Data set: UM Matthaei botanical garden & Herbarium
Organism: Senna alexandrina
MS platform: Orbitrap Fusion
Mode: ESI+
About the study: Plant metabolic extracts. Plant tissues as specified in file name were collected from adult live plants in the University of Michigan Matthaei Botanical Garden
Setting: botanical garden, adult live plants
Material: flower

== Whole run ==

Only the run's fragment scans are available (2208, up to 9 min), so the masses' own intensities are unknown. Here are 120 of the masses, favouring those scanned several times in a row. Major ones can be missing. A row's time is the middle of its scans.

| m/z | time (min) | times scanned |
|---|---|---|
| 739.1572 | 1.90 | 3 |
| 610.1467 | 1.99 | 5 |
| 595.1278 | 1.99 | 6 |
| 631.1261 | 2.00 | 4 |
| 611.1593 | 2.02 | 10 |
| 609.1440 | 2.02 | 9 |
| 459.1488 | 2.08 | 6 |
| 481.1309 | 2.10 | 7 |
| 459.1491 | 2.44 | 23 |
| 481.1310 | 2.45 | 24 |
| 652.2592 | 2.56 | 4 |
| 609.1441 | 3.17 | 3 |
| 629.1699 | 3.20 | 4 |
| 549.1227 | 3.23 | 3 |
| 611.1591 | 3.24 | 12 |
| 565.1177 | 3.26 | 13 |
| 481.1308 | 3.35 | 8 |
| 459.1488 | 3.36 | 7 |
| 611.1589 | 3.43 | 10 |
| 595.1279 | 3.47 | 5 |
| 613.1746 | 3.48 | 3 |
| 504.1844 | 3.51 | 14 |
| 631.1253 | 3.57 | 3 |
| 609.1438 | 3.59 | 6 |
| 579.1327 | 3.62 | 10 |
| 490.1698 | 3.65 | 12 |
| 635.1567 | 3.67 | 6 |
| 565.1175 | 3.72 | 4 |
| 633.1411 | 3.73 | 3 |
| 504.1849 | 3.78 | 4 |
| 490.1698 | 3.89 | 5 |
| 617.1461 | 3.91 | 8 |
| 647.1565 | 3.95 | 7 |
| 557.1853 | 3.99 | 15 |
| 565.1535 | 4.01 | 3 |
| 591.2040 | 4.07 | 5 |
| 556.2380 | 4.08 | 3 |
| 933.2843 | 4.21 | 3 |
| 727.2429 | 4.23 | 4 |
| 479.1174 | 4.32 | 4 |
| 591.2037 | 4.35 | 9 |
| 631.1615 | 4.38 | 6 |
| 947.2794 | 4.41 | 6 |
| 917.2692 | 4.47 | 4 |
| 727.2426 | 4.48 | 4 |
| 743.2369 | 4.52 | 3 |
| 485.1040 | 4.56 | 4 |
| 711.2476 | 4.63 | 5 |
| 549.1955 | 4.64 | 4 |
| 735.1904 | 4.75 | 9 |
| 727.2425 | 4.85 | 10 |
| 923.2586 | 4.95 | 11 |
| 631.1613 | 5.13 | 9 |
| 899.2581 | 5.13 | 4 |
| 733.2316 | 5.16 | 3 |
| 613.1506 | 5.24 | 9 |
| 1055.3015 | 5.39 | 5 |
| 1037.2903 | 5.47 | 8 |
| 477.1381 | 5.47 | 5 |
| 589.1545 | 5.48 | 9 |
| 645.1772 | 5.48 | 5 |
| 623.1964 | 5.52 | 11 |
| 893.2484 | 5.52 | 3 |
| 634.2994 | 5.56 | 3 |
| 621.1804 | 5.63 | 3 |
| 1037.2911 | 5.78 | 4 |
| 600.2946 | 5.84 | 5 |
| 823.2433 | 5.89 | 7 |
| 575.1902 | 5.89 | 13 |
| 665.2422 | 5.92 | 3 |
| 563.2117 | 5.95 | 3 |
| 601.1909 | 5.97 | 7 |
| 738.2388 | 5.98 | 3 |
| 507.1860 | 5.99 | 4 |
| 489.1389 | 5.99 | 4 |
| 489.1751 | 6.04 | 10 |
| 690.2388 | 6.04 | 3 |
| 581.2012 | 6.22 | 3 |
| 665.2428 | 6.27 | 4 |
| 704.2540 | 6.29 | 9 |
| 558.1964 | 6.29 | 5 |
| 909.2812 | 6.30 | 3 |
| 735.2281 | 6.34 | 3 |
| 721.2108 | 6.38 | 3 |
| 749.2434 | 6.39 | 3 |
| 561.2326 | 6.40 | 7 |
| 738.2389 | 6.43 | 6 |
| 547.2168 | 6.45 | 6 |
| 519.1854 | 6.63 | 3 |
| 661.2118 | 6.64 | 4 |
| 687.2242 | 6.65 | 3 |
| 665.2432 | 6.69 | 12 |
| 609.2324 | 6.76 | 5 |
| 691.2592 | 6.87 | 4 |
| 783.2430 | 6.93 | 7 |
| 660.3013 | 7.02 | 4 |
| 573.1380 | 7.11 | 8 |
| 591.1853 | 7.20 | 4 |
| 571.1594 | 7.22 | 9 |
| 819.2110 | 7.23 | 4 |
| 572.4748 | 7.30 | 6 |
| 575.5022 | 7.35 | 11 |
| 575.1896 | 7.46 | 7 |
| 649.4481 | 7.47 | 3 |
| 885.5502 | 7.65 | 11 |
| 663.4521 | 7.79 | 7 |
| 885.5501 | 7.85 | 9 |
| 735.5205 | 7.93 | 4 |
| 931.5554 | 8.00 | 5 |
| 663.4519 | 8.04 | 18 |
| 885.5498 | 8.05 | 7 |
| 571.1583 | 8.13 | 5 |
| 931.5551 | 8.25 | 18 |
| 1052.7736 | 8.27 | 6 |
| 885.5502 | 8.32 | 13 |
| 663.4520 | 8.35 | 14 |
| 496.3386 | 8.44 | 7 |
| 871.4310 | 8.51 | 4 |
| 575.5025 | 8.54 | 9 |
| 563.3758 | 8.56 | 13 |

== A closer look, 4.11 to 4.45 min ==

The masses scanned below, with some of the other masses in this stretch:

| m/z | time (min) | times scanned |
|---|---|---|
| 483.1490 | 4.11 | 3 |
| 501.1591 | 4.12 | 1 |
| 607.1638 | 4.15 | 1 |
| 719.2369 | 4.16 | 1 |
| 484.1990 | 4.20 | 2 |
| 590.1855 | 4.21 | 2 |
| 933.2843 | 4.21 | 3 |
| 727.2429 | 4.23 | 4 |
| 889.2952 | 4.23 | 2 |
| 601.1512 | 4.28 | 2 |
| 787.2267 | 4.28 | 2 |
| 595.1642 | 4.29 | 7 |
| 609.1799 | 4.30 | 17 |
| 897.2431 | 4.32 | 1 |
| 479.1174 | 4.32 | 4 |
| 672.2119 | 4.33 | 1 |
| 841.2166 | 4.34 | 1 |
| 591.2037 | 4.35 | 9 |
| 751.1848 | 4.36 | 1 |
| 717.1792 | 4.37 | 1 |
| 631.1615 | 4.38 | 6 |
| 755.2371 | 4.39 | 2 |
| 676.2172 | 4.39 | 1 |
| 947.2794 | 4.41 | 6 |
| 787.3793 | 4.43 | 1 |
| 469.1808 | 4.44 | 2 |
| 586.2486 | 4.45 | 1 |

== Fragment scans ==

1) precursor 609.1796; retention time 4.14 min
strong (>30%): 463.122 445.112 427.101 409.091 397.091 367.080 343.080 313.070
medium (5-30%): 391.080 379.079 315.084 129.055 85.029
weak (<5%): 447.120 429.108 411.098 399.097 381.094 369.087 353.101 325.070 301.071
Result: [M+H]+ of C28H32O15; a weak lead is COc1cc(-c2cc(=O)c3c(O)c(C4OC(CO)C(O)C(O)C4OC4OC(C)C(O)C(O)C4O)c(O)cc3o2)ccc1O or something close to it. Estimated probability 0.53.
Peak formulas, by exact mass:
  85.029 C4H5O2+
  129.055 C6H9O3+
  301.071 C16H13O6+
  313.070 C17H13O6+
  343.080 C18H15O7+
  353.101 C20H17O6+
  367.080 C20H15O7+
  397.091 C21H17O8+
  427.101 C22H19O9+
  445.112 C22H21O10+
  463.122 C22H23O11+
Candidates for C28H32O15 [M+H]+, with the chance of each:
  COc1cc(-c2cc(=O)c3c(O)c(C4OC(CO)C(O)C(O)C4OC4OC(C)C(O)C(O)C4O)c(O)cc3o2)ccc1O 0.08
  COc1ccc(-c2cc(=O)c3c(O)c(C4OC(CO)C(O)C(O)C4OC4OC(C)C(O)C(O)C4O)c(O)cc3o2)cc1O (in silico) 0.05
  COc1cc2oc(-c3ccc(O)c(O)c3)cc(=O)c2c(O)c1C1OC(CO)C(O)C(O)C1OC1OC(C)C(O)C(O)C1O 0.03
  not listed 0.84

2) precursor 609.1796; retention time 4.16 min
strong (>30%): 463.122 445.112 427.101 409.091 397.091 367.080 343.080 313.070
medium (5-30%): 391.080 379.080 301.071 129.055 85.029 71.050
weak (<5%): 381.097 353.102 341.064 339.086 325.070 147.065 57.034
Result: [M+H]+ of C28H32O15; a weak lead is COc1cc(-c2cc(=O)c3c(O)c(C4OC(CO)C(O)C(O)C4OC4OC(C)C(O)C(O)C4O)c(O)cc3o2)ccc1O or something close to it. Estimated probability 0.53.
Peak formulas, by exact mass:
  71.050 C4H7O+
  85.029 C4H5O2+
  129.055 C6H9O3+
  301.071 C16H13O6+
  313.070 C17H13O6+
  343.080 C18H15O7+
  353.102 C20H17O6+
  367.080 C20H15O7+
  381.097 C21H17O7+
  397.091 C21H17O8+
  427.101 C22H19O9+
  445.112 C22H21O10+
  463.122 C22H23O11+
Candidates for C28H32O15 [M+H]+, with the chance of each:
  COc1cc(-c2cc(=O)c3c(O)c(C4OC(CO)C(O)C(O)C4OC4OC(C)C(O)C(O)C4O)c(O)cc3o2)ccc1O 0.08
  COc1ccc(-c2cc(=O)c3c(O)c(C4OC(CO)C(O)C(O)C4OC4OC(C)C(O)C(O)C4O)c(O)cc3o2)cc1O (in silico) 0.05
  COc1cc2oc(-c3ccc(O)c(O)c3)cc(=O)c2c(O)c1C1OC(CO)C(O)C(O)C1OC1OC(C)C(O)C(O)C1O 0.03
  not listed 0.84

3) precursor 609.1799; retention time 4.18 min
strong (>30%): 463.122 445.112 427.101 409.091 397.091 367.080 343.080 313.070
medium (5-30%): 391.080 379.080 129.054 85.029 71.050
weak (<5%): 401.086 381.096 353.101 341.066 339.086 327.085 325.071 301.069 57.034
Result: [M+H]+ of C28H32O15; a weak lead is COc1cc(-c2cc(=O)c3c(O)c(C4OC(CO)C(O)C(O)C4OC4OC(C)C(O)C(O)C4O)c(O)cc3o2)ccc1O or something close to it. Estimated probability 0.53.
Peak formulas, by exact mass:
  71.050 C4H7O+
  85.029 C4H5O2+
  129.054 C6H9O3+
  313.070 C17H13O6+
  343.080 C18H15O7+
  367.080 C20H15O7+
  381.096 C21H17O7+
  397.091 C21H17O8+
  427.101 C22H19O9+
  445.112 C22H21O10+
  463.122 C22H23O11+
Candidates for C28H32O15 [M+H]+, with the chance of each:
  COc1cc(-c2cc(=O)c3c(O)c(C4OC(CO)C(O)C(O)C4OC4OC(C)C(O)C(O)C4O)c(O)cc3o2)ccc1O 0.08
  COc1ccc(-c2cc(=O)c3c(O)c(C4OC(CO)C(O)C(O)C4OC4OC(C)C(O)C(O)C4O)c(O)cc3o2)cc1O (in silico) 0.05
  COc1cc2oc(-c3ccc(O)c(O)c3)cc(=O)c2c(O)c1C1OC(CO)C(O)C(O)C1OC1OC(C)C(O)C(O)C1O 0.03
  not listed 0.84

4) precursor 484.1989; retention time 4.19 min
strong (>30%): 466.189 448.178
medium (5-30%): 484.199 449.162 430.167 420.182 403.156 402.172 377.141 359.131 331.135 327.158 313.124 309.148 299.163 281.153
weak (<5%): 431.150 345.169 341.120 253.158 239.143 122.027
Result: Precursor loses H2O to 466.189, H2O + NH3 to 449.162, 2 H2O to 448.178.

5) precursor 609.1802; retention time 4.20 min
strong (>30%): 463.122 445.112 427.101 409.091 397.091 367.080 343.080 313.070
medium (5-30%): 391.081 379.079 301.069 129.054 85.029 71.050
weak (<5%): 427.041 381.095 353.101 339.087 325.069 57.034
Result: [M+H]+ of C28H32O15; a weak lead is COc1cc(-c2cc(=O)c3c(O)c(C4OC(CO)C(O)C(O)C4OC4OC(C)C(O)C(O)C4O)c(O)cc3o2)ccc1O or something close to it. Estimated probability 0.53.
Peak formulas, by exact mass:
  71.050 C4H7O+
  85.029 C4H5O2+
  129.054 C6H9O3+
  313.070 C17H13O6+
  343.080 C18H15O7+
  367.080 C20H15O7+
  397.091 C21H17O8+
  427.101 C22H19O9+
  445.112 C22H21O10+
  463.122 C22H23O11+
Candidates for C28H32O15 [M+H]+, with the chance of each:
  COc1cc(-c2cc(=O)c3c(O)c(C4OC(CO)C(O)C(O)C4OC4OC(C)C(O)C(O)C4O)c(O)cc3o2)ccc1O 0.08
  COc1ccc(-c2cc(=O)c3c(O)c(C4OC(CO)C(O)C(O)C4OC4OC(C)C(O)C(O)C4O)c(O)cc3o2)cc1O (in silico) 0.05
  COc1cc2oc(-c3ccc(O)c(O)c3)cc(=O)c2c(O)c1C1OC(CO)C(O)C(O)C1OC1OC(C)C(O)C(O)C1O 0.03
  not listed 0.84

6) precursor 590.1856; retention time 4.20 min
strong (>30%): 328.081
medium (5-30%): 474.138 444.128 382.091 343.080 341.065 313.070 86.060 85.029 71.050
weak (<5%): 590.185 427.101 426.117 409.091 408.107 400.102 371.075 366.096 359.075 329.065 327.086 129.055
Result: Best ion formula, uncertain: C28H32NO13+. Estimated probability 0.59.
Peak formulas, by exact mass:
  71.050 C4H7O+
  85.029 C4H5O2+
  86.060 C4H8NO+
  129.055 C6H9O3+
  313.070 C17H13O6+
  328.081 C17H14NO6+
  341.065 C18H13O7+
  343.080 C18H15O7+
  359.075 C18H15O8+
  382.091 C20H16NO7+
  444.128 C22H22NO9+
  590.185 C28H32NO13+ precursor

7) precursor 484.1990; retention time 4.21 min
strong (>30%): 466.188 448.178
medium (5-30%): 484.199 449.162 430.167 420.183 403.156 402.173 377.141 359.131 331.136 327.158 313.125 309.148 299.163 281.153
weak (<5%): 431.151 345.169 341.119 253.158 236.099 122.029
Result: Precursor loses H2O to 466.188, H2O + NH3 to 449.162, 2 H2O to 448.178. Formula candidates: C23H34NO8S+ 0.40.

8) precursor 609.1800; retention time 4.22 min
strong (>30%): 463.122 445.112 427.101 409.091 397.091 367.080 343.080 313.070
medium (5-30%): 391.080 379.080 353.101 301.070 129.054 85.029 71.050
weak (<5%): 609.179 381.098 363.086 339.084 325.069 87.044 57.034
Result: [M+H]+ of C28H32O15; a weak lead is COc1cc(-c2cc(=O)c3c(O)c(C4OC(CO)C(O)C(O)C4OC4OC(C)C(O)C(O)C4O)c(O)cc3o2)ccc1O or something close to it. Estimated probability 0.53.
Peak formulas, by exact mass:
  71.050 C4H7O+
  85.029 C4H5O2+
  129.054 C6H9O3+
  301.070 C16H13O6+
  313.070 C17H13O6+
  343.080 C18H15O7+
  353.101 C20H17O6+
  367.080 C20H15O7+
  397.091 C21H17O8+
  427.101 C22H19O9+
  445.112 C22H21O10+
  463.122 C22H23O11+
  609.179 C28H33O15+ precursor
Candidates for C28H32O15 [M+H]+, with the chance of each:
  COc1cc(-c2cc(=O)c3c(O)c(C4OC(CO)C(O)C(O)C4OC4OC(C)C(O)C(O)C4O)c(O)cc3o2)ccc1O 0.08
  COc1ccc(-c2cc(=O)c3c(O)c(C4OC(CO)C(O)C(O)C4OC4OC(C)C(O)C(O)C4O)c(O)cc3o2)cc1O (in silico) 0.05
  COc1cc2oc(-c3ccc(O)c(O)c3)cc(=O)c2c(O)c1C1OC(CO)C(O)C(O)C1OC1OC(C)C(O)C(O)C1O 0.03
  not listed 0.84

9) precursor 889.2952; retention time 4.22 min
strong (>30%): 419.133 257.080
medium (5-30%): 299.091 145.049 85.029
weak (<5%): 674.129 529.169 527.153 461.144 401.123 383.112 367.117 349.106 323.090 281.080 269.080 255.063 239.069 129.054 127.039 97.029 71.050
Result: Composition C39H53O23+; not identified further. Estimated probability 0.97. Class: Flavonoids.
Peak formulas, by exact mass:
  85.029 C4H5O2+
  145.049 C6H9O4+
  257.080 C15H13O4+
  281.080 C17H13O4+
  299.091 C17H15O5+
  419.133 C21H23O9+
  461.144 C23H25O10+

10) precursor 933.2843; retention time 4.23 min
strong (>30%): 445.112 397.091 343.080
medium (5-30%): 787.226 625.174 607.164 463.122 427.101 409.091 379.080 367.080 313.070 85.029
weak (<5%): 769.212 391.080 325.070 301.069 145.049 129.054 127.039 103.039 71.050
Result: Ion C40H53O25+, likely [M+H]+ of C40H52O25; structure open. Estimated probability 0.95.
Peak formulas, by exact mass:
  85.029 C4H5O2+
  313.070 C17H13O6+
  343.080 C18H15O7+
  367.080 C20H15O7+
  379.080 C21H15O7+
  397.091 C21H17O8+
  409.091 C22H17O8+
  427.101 C22H19O9+
  445.112 C22H21O10+
  463.122 C22H23O11+
  607.164 C28H31O15+
  625.174 C28H33O16+
  787.226 C34H43O21+

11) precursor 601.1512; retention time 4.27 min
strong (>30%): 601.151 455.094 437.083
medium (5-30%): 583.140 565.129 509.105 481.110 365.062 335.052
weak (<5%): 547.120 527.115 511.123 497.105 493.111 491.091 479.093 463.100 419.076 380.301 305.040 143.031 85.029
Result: Ion C27H30NaO14+, likely [M+Na]+ of C27H30O14; structure open. Estimated probability 0.97.
Peak formulas, by exact mass:
  335.052 C17H12NaO6+
  365.062 C18H14NaO7+
  419.076 C21H16NaO8+
  437.083 C21H18NaO9+
  455.094 C21H20NaO10+
  481.110 C23H22NaO10+
  509.105 C24H22NaO11+
  583.140 C27H28NaO13+
  601.151 C27H30NaO14+ precursor
Candidates for C27H30O14 [M+Na]+, with the chance of each:
  Isovitexin 7-O-rhamnoside, CC1OC(Oc2cc3oc(-c4ccc(O)cc4)cc(=O)c3c(O)c2C2OC(CO)C(O)C(O)C2O)C(O)C(O)C1O 0.06
  isovitexin 2''-O-rhamnoside, CC1OC(OC2C(c3c(O)cc4oc(-c5ccc(O)cc5)cc(=O)c4c3O)OC(CO)C(O)C2O)C(O)C(O)C1O 0.04
  not listed 0.90

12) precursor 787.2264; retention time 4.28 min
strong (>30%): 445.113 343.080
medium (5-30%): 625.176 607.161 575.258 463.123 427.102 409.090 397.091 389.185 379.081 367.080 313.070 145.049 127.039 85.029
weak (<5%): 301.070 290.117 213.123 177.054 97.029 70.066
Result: Ion C34H43O21+, likely [M+H]+ of C34H42O21; structure open. Estimated probability 0.97.
Peak formulas, by exact mass:
  85.029 C4H5O2+
  127.039 C6H7O3+
  145.049 C6H9O4+
  313.070 C17H13O6+
  343.080 C18H15O7+
  367.080 C20H15O7+
  379.081 C21H15O7+
  397.091 C21H17O8+
  409.090 C22H17O8+
  427.102 C22H19O9+
  445.113 C22H21O10+
  463.123 C22H23O11+
  625.176 C28H33O16+

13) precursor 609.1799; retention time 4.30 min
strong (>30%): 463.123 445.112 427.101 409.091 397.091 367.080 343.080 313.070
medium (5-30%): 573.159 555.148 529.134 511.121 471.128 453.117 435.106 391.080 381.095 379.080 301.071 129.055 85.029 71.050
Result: [M+H]+ of C28H32O15; a weak lead is COc1cc(-c2cc(=O)c3c(O)c(C4OC(CO)C(O)C(O)C4OC4OC(C)C(O)C(O)C4O)c(O)cc3o2)ccc1O or something close to it. Estimated probability 0.53.
Peak formulas, by exact mass:
  71.050 C4H7O+
  85.029 C4H5O2+
  129.055 C6H9O3+
  301.071 C16H13O6+
  313.070 C17H13O6+
  343.080 C18H15O7+
  367.080 C20H15O7+
  397.091 C21H17O8+
  427.101 C22H19O9+
  445.112 C22H21O10+
  463.123 C22H23O11+
  471.128 C24H23O10+
  529.134 C26H25O12+
  555.148 C28H27O12+
  573.159 C28H29O13+
Candidates for C28H32O15 [M+H]+, with the chance of each:
  COc1cc(-c2cc(=O)c3c(O)c(C4OC(CO)C(O)C(O)C4OC4OC(C)C(O)C(O)C4O)c(O)cc3o2)ccc1O 0.08
  COc1ccc(-c2cc(=O)c3c(O)c(C4OC(CO)C(O)C(O)C4OC4OC(C)C(O)C(O)C4O)c(O)cc3o2)cc1O (in silico) 0.05
  COc1cc2oc(-c3ccc(O)c(O)c3)cc(=O)c2c(O)c1C1OC(CO)C(O)C(O)C1OC1OC(C)C(O)C(O)C1O 0.03
  not listed 0.84

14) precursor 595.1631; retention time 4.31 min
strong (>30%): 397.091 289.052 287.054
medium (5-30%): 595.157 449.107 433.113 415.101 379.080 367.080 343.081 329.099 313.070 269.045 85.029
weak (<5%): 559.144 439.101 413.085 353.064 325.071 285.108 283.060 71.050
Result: Best ion formula, uncertain: C27H31O15+. Estimated probability 0.86.
Peak formulas, by exact mass:
  85.029 C4H5O2+
  269.045 C15H9O5+
  283.060 C16H11O5+
  287.054 C15H11O6+
  313.070 C17H13O6+
  343.081 C18H15O7+
  367.080 C20H15O7+
  397.091 C21H17O8+
  415.101 C21H19O9+
  433.113 C21H21O10+
  449.107 C21H21O11+

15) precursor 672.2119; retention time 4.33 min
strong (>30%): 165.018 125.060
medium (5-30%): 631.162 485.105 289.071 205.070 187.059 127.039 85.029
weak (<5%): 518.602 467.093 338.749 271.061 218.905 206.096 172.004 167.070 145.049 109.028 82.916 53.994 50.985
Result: Formula candidates: C29H38NO17+ 0.53. Assuming C29H38NO17+: fragment formulas: 289.071 C15H13O6+, 205.070 C8H13O6+, 187.059 C8H11O5+, 165.018 C8H5O4+, 145.049 C6H9O4+, 127.039 C6H7O3+, 125.060 C7H9O2+, 109.028 C6H5O2+, 85.029 C4H5O2+.

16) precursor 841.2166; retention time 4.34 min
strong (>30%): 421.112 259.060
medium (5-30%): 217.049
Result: Ion C38H42NaO20+, likely [M+Na]+ of C38H42O20; structure open. This scan alone may not settle the call. Estimated probability 0.70.
Peak formulas, by exact mass:
  217.049 C12H9O4+
  259.060 C14H11O5+

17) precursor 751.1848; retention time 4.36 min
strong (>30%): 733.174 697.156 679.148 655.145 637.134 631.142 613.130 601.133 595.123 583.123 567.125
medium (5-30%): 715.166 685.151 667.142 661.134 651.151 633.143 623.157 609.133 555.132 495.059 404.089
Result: Best formula C29H35FN2O20 as [M+H]+; not identified further.
Peak formulas, by exact mass:
  595.123 C21H27N2O18+
  667.142 C28H28FN2O16+
  679.148 C25H31N2O20+
  685.151 C28H30FN2O17+
  697.156 C29H30FN2O17+
  715.166 C29H32FN2O18+
  733.174 C29H34FN2O19+

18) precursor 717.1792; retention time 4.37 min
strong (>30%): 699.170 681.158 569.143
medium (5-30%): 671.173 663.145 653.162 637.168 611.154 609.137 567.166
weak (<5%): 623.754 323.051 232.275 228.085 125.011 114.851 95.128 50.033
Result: Precursor loses H2O to 699.170, 2 H2O to 681.158, CH2O2 to 671.173. Formula candidates: C35H34NaO15+ 0.45; C29H37N2O17S+ 0.11.

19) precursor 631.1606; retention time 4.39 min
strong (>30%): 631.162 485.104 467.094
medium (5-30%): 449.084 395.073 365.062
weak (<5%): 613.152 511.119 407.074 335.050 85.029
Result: [M+Na]+ of C28H32O15; a weak lead is COc1cc(-c2cc(=O)c3c(O)c(C4OC(CO)C(O)C(O)C4OC4OC(C)C(O)C(O)C4O)c(O)cc3o2)ccc1O or something close to it. Estimated probability 0.53.
Peak formulas, by exact mass:
  365.062 C18H14NaO7+
  395.073 C19H16NaO8+
  449.084 C22H18NaO9+
  467.094 C22H20NaO10+
  485.104 C22H22NaO11+
  511.119 C24H24NaO11+
  631.162 C28H32NaO15+ precursor
Candidates for C28H32O15 [M+Na]+, with the chance of each:
  COc1cc(-c2cc(=O)c3c(O)c(C4OC(CO)C(O)C(O)C4OC4OC(C)C(O)C(O)C4O)c(O)cc3o2)ccc1O 0.10
  not listed 0.90

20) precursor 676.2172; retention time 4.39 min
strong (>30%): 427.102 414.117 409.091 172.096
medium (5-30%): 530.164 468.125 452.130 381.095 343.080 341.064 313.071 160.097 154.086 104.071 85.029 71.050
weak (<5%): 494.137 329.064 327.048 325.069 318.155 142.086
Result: Small ions: 104.071 C4H10NO2+, 85.029 C4H5O2+, 71.050 C4H7O+.

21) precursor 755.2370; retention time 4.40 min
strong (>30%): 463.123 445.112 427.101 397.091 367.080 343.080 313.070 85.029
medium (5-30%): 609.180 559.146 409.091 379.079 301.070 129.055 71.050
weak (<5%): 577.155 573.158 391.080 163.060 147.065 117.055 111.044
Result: Ion C34H43O19+, likely [M+H]+ of C34H42O19; structure open. Estimated probability 0.99. Class: Flavonoids.
Peak formulas, by exact mass:
  71.050 C4H7O+
  85.029 C4H5O2+
  111.044 C6H7O2+
  117.055 C5H9O3+
  129.055 C6H9O3+
  163.060 C6H11O5+
  301.070 C16H13O6+
  313.070 C17H13O6+
  343.080 C18H15O7+
  367.080 C20H15O7+
  391.080 C22H15O7+
  397.091 C21H17O8+
  409.091 C22H17O8+
  427.101 C22H19O9+
  445.112 C22H21O10+
  463.123 C22H23O11+
  559.146 C27H27O13+
  573.158 C28H29O13+
  577.155 C27H29O14+
  609.180 C28H33O15+

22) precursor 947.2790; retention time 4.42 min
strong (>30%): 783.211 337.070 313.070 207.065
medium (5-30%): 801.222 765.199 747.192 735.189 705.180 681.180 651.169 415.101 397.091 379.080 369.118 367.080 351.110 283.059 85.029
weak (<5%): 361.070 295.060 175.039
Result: Ion C44H51O23+, likely [M+H]+ of C44H50O23; structure open. Estimated probability 0.99.
Peak formulas, by exact mass:
  85.029 C4H5O2+
  175.039 C10H7O3+
  207.065 C11H11O4+
  283.059 C16H11O5+
  313.070 C17H13O6+
  337.070 C19H13O6+
  351.110 C17H19O8+
  361.070 C21H13O6+
  367.080 C20H15O7+
  369.118 C17H21O9+
  379.080 C21H15O7+
  397.091 C21H17O8+
  415.101 C21H19O9+
  651.169 C33H31O14+
  681.180 C34H33O15+
  705.180 C36H33O15+
  735.189 C37H35O16+
  765.199 C38H37O17+
  783.211 C38H39O18+
  801.222 C38H41O19+

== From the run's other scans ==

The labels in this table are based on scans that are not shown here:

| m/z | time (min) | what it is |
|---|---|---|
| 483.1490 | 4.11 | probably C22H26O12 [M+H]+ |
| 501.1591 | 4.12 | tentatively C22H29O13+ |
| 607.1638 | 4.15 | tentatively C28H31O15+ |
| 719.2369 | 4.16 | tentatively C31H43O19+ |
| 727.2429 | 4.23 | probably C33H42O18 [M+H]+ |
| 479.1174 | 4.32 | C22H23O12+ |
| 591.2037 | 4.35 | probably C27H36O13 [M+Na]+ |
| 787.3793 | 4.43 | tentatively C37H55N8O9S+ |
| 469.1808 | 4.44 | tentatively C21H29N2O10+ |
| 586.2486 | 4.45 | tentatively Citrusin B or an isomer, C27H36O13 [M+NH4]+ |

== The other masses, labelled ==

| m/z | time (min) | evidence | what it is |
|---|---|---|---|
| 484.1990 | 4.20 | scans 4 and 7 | not assigned |
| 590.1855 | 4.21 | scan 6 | tentatively C28H32NO13+ |
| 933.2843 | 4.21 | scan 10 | probably C40H52O25 [M+H]+ |
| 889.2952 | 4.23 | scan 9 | C39H53O23+ |
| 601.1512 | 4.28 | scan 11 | probably C27H30O14 [M+Na]+ |
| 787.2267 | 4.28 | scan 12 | probably C34H42O21 [M+H]+ |
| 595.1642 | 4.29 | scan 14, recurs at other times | tentatively C27H31O15+ (perhaps background, or a peak's tail) |
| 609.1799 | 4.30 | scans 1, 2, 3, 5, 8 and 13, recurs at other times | tentatively COc1cc(-c2cc(=O)c3c(O)c(C4OC(CO)C(O)C(O)C4OC4OC(C)C(O)C(O)C4O)c(O)cc3o2)ccc1O or an isomer, C28H32O15 [M+H]+ (perhaps background, or a peak's tail) |
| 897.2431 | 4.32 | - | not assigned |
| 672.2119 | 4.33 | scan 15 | not assigned |
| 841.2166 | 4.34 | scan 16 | probably C38H42O20 [M+Na]+ |
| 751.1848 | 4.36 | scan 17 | probably C29H35FN2O20 [M+H]+ |
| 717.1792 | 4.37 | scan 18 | not assigned |
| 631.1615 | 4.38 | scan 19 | tentatively COc1cc(-c2cc(=O)c3c(O)c(C4OC(CO)C(O)C(O)C4OC4OC(C)C(O)C(O)C4O)c(O)cc3o2)ccc1O or an isomer, C28H32O15 [M+Na]+ |
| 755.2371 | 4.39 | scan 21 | probably C34H42O19 [M+H]+ |
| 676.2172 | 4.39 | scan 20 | not assigned |
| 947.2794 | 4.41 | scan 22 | probably C44H50O23 [M+H]+ |